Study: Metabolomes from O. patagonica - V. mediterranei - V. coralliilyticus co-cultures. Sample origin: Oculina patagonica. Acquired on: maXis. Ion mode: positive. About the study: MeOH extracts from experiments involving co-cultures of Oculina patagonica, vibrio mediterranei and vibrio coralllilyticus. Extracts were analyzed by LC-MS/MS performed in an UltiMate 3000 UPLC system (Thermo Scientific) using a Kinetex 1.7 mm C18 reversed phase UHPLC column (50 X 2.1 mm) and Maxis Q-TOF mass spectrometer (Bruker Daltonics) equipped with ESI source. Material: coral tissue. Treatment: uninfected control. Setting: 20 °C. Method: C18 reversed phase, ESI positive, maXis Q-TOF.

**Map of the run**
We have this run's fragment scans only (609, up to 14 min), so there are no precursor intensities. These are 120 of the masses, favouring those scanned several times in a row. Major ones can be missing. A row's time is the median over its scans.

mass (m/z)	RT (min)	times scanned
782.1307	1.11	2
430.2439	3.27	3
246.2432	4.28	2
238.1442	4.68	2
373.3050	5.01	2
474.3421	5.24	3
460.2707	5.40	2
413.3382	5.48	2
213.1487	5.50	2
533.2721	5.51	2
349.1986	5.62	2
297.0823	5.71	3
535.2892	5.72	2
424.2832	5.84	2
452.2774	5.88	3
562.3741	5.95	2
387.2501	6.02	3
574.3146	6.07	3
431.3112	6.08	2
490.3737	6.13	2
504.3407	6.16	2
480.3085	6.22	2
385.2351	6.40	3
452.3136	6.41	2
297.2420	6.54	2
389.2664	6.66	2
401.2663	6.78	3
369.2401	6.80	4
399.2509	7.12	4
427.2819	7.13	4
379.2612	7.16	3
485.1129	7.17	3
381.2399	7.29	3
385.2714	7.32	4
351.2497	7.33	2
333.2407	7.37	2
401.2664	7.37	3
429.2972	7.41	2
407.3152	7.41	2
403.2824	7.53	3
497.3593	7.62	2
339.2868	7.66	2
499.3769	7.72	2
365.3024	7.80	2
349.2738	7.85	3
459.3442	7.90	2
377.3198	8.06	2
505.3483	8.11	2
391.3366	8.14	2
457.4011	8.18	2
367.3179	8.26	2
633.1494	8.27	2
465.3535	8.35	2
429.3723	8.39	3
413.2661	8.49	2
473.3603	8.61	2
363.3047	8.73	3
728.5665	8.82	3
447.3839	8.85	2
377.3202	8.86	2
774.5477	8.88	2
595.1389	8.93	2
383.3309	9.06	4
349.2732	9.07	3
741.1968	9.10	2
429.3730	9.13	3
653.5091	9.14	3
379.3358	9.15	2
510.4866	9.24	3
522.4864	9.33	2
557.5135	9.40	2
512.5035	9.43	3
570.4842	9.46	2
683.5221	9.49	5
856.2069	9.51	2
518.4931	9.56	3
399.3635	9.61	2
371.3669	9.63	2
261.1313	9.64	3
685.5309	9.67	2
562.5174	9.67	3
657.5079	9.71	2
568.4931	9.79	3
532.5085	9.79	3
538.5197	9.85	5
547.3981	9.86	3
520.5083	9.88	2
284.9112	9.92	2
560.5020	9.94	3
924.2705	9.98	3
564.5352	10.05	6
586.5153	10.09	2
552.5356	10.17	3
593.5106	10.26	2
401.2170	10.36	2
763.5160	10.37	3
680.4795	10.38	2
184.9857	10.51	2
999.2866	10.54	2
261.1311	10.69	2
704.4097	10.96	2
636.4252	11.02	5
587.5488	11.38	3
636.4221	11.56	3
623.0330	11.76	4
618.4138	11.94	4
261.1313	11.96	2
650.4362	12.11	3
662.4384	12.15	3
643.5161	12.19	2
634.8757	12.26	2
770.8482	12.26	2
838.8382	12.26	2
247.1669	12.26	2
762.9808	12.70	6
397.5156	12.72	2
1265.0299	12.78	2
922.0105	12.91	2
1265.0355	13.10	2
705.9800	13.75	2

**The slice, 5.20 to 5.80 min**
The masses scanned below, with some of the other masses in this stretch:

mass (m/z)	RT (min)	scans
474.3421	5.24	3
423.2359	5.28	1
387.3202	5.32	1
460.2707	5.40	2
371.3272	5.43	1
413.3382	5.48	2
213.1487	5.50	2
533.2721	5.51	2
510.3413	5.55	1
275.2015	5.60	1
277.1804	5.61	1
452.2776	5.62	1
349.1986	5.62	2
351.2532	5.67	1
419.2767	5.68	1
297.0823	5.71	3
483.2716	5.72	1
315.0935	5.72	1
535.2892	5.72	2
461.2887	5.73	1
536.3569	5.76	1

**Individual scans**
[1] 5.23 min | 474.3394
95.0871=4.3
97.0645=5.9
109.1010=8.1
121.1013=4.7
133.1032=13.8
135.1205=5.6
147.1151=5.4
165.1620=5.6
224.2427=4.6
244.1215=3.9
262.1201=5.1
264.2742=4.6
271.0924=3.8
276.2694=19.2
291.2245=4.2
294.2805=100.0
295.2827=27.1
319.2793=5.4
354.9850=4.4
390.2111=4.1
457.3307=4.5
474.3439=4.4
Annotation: Best ion formula, uncertain: C25H48NO7+. A better scan would help confirm this. Estimated probability 0.80.
Fragment ions: 97.0645: C6H9O+; 109.1010: C8H13+; 121.1013: C9H13+; 276.2694: C19H34N+; 294.2805: C19H36NO+; 474.3439: C25H48NO7+ (precursor)

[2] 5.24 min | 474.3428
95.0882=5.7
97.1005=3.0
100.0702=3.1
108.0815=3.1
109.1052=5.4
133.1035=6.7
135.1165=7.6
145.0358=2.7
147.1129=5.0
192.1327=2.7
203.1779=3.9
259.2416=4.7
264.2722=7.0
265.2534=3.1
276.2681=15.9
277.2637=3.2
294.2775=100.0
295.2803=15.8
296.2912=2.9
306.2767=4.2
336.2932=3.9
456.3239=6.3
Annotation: Best ion formula, uncertain: C25H48NO7+. Estimated probability 0.89.
Fragment ions: 135.1165: C10H15+; 259.2416: C19H31+; 276.2681: C19H34N+; 294.2775: C19H36NO+

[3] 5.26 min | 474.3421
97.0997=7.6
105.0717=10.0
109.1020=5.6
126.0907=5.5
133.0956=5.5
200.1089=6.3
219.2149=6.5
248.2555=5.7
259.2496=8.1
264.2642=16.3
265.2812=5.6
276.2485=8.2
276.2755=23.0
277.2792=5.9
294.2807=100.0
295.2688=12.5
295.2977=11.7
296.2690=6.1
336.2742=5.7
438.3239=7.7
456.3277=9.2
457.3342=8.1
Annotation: Best ion formula, uncertain: C25H48NO7+. Estimated probability 0.81.
Fragment ions: 109.1020: C8H13+; 126.0907: C7H12NO+; 200.1089: C13H14NO+; 294.2807: C19H36NO+; 295.2977: C20H39O+; 336.2742: C17H38NO5+; 438.3239: C25H44NO5+

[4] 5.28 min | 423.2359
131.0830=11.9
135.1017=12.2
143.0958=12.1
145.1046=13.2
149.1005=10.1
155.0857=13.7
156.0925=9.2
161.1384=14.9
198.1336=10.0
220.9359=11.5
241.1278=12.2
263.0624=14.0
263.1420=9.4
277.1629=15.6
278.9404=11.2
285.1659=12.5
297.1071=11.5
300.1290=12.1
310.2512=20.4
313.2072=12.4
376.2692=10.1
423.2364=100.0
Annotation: Small ions: 155.0857 C12H11+, 135.1017 C6H15O3+. Formula: undetermined. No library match.

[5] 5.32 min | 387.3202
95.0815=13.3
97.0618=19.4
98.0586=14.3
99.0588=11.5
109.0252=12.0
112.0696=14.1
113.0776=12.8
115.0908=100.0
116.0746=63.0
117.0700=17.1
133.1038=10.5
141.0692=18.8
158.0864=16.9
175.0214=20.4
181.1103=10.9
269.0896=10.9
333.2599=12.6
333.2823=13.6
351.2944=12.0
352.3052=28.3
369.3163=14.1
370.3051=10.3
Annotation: Best ion formula, uncertain: C21H43N2O4+. Much of the strong signal is not assigned to this ion.

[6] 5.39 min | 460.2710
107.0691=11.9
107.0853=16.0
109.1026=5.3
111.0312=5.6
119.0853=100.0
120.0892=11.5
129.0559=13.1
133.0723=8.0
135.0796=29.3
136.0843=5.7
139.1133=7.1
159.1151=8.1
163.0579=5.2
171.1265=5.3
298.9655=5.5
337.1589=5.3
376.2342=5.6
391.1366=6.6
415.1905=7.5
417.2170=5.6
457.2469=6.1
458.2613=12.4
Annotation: Best ion formula, uncertain: C26H38NO6+. Estimated probability 0.73.
Fragment ions: 107.0691: C4H11O3+; 107.0853: C8H11+; 109.1026: C8H13+; 119.0853: C9H11+; 129.0559: C6H9O3+; 135.0796: C9H11O+

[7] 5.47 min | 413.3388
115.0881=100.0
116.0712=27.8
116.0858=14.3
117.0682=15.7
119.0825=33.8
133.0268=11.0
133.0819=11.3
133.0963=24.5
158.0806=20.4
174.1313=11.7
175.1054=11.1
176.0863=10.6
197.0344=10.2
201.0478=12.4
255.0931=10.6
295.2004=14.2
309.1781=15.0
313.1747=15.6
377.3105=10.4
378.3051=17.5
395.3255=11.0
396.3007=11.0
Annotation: Small ions: 133.0963 C5H13N2O2+, 116.0712 C5H10NO2+. Formula: undetermined. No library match.

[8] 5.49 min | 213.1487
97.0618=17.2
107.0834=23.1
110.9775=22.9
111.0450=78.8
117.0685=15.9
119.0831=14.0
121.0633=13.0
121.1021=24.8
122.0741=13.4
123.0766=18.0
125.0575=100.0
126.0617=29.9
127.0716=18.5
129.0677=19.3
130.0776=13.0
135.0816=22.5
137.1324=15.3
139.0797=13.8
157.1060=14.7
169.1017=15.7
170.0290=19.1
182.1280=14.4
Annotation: C12H21O3+; most likely C12H20O3 as [M+H]+. No structure assigned. Much of the strong signal is not assigned to this ion.

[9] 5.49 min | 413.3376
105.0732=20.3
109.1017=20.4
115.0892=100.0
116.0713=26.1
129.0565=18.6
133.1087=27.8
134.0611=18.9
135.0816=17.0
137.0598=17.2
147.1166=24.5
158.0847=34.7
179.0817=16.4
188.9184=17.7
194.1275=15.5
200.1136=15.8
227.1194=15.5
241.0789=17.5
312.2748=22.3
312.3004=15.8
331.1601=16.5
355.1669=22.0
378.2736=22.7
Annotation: Small ions: 135.0816 C9H11O+, 116.0713 C5H10NO2+, 109.1017 C8H13+. Formula: undetermined. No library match.

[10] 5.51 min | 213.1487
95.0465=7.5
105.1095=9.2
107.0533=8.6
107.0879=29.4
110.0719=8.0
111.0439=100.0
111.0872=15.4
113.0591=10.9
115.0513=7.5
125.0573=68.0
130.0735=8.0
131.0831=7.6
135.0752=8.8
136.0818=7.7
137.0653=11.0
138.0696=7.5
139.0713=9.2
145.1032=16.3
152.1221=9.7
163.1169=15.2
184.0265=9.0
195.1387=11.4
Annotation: Composition C12H21O3+; not identified further. Much of the strong signal is not assigned to this ion.

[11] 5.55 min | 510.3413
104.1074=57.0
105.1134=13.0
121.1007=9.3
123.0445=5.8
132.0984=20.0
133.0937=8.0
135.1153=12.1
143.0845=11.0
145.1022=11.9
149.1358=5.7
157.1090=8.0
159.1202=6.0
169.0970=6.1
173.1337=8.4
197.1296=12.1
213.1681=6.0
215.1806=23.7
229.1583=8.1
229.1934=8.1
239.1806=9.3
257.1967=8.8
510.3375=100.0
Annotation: Small ions: 173.1337 C13H17+, 145.1022 C11H13+, 104.1074 C5H14NO+. Commonly read as 104.1074 (choline), though other structures fit. Formula: undetermined. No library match.

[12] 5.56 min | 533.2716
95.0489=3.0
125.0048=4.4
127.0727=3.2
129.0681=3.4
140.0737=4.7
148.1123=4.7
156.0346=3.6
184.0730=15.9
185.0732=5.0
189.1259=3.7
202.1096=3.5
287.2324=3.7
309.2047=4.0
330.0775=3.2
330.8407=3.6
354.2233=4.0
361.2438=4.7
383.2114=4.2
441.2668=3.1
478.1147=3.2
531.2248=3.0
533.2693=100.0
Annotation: Small ions: 148.1123 C10H14N+. Formula: undetermined. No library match.

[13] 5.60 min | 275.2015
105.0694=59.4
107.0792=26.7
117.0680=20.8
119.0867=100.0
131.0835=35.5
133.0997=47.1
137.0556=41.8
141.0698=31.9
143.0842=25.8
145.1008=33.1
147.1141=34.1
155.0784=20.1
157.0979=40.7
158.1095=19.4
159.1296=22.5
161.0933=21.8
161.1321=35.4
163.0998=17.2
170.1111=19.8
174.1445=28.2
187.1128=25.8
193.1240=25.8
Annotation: Best ion formula, uncertain: C18H27O2+. Much of the strong signal is not assigned to this ion.

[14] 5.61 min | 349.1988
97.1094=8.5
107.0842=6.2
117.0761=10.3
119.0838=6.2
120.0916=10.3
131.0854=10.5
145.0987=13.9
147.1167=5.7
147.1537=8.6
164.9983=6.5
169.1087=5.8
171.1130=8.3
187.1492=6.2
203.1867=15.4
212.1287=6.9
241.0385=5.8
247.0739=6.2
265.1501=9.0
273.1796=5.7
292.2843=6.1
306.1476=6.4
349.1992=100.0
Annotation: Best ion formula, uncertain: C18H30NaO5+.

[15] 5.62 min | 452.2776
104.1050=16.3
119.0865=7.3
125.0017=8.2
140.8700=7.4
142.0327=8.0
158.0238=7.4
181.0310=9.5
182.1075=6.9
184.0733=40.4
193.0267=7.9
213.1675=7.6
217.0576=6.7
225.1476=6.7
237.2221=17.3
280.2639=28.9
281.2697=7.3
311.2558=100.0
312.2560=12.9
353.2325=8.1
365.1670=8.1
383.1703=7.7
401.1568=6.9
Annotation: Composition C21H43NO7P+; not identified further. Estimated probability 0.99.
Fragment ions: 119.0865: C9H11+; 184.0733: C5H15NO4P+; 193.0267: C6H10O5P+; 225.1476: C13H21O3+; 237.2221: C16H29O+; 280.2639: C18H34NO+; 311.2558: C19H35O3+; 312.2560: C18H34NO3+

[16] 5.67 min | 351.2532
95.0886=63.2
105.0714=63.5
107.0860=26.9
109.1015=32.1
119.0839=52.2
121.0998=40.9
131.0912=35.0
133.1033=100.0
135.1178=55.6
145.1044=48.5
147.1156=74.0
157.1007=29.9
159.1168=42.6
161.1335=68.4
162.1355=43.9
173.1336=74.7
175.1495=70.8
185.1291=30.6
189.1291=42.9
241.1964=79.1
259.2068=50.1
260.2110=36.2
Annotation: Composition C21H35O4+; not identified further.

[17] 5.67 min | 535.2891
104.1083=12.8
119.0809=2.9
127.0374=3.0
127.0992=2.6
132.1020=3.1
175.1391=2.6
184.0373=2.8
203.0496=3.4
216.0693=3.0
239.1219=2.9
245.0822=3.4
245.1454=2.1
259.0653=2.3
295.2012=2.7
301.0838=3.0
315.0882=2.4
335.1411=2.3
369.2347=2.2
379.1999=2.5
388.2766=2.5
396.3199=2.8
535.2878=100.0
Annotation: Small ions: 119.0809 C4H11N2O2+, 104.1083 C5H14NO+. Commonly read as 104.1083 (choline), though other structures fit. Formula: undetermined. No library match.

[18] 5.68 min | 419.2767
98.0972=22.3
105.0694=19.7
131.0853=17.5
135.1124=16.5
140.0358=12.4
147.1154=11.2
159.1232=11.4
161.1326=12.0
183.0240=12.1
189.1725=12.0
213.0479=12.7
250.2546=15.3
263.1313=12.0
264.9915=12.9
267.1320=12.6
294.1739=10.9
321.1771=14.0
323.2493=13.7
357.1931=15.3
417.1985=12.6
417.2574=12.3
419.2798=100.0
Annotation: Small ions: 161.1326 C12H17+, 159.1232 C6H15N4O+, 135.1124 C5H15N2O2+, 98.0972 C6H12N+. Formula: undetermined. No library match.

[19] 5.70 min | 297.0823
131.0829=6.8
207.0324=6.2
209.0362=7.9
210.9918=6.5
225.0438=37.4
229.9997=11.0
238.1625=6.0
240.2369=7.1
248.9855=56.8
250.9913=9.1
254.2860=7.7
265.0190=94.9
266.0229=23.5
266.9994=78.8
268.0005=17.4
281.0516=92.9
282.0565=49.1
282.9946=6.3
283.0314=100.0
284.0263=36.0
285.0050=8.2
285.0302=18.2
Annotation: Likely siloxane background ion. A better scan would help confirm this. Estimated probability 0.93.

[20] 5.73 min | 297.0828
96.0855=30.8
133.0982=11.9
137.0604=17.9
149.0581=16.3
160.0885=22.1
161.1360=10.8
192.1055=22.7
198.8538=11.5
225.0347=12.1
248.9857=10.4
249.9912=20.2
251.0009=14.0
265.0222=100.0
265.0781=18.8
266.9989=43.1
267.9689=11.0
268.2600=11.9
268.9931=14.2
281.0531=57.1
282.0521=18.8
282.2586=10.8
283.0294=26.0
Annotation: Likely siloxane background ion. A better scan would help confirm this. Estimated probability 0.93.

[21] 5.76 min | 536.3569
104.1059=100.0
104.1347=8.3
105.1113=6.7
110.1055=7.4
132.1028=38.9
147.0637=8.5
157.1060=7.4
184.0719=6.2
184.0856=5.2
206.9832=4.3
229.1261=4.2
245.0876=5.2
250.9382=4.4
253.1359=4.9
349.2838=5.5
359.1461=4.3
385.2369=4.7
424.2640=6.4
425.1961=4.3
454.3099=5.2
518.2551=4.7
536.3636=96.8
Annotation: Tentatively LDGCC 20:5, CCC=CCC=CCC=CCC=CCC=CCCCC(=O)OCC(O)COC(OCC[N+](C)(C)C)C(=O)[O-] or a related isomer (C30H49NO7, [M+H]+). Estimated probability 0.66.
Ranked candidates for C30H49NO7 [M+H]+: 13% LDGCC 20:5, CCC=CCC=CCC=CCC=CCC=CCCCC(=O)OCC(O)COC(OCC[N+](C)(C)C)C(=O)[O-]; 87% other
Fragment ions: 104.1059: C5H14NO+; 132.1028: C6H14NO2+; 536.3636: C30H50NO7+ (precursor)

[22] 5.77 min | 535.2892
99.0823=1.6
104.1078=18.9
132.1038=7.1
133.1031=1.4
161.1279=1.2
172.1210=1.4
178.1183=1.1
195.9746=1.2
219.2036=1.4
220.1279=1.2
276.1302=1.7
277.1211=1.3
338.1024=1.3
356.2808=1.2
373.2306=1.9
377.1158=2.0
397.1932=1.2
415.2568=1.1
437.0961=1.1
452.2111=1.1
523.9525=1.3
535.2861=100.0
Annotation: Small ions: 104.1078 C5H14NO+. Commonly read as 104.1078 (choline), though other structures fit. Formula: undetermined. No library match.

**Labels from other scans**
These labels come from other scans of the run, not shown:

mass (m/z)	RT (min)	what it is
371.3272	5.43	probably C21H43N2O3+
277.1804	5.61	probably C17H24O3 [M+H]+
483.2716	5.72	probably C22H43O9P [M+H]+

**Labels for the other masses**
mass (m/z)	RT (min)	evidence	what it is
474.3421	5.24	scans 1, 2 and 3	tentatively C25H48NO7+
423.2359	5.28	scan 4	unknown
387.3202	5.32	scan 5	tentatively C21H43N2O4+ (the spectrum may be mixed)
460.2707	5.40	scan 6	tentatively C26H38NO6+
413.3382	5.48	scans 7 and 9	unknown
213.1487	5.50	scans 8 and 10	probably C12H20O3 [M+H]+ (the spectrum may be mixed)
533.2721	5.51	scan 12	unknown
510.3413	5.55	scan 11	unknown
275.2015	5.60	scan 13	tentatively C18H27O2+ (the spectrum may be mixed)
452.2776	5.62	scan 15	C21H43NO7P+
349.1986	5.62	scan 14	tentatively C18H30NaO5+
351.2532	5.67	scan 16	probably C21H35O4+
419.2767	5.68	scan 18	unknown
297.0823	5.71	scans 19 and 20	probably a siloxane background ion
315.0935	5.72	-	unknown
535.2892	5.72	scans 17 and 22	unknown
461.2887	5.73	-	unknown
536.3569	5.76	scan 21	tentatively LDGCC 20:5 or an isomer, C30H49NO7 [M+H]+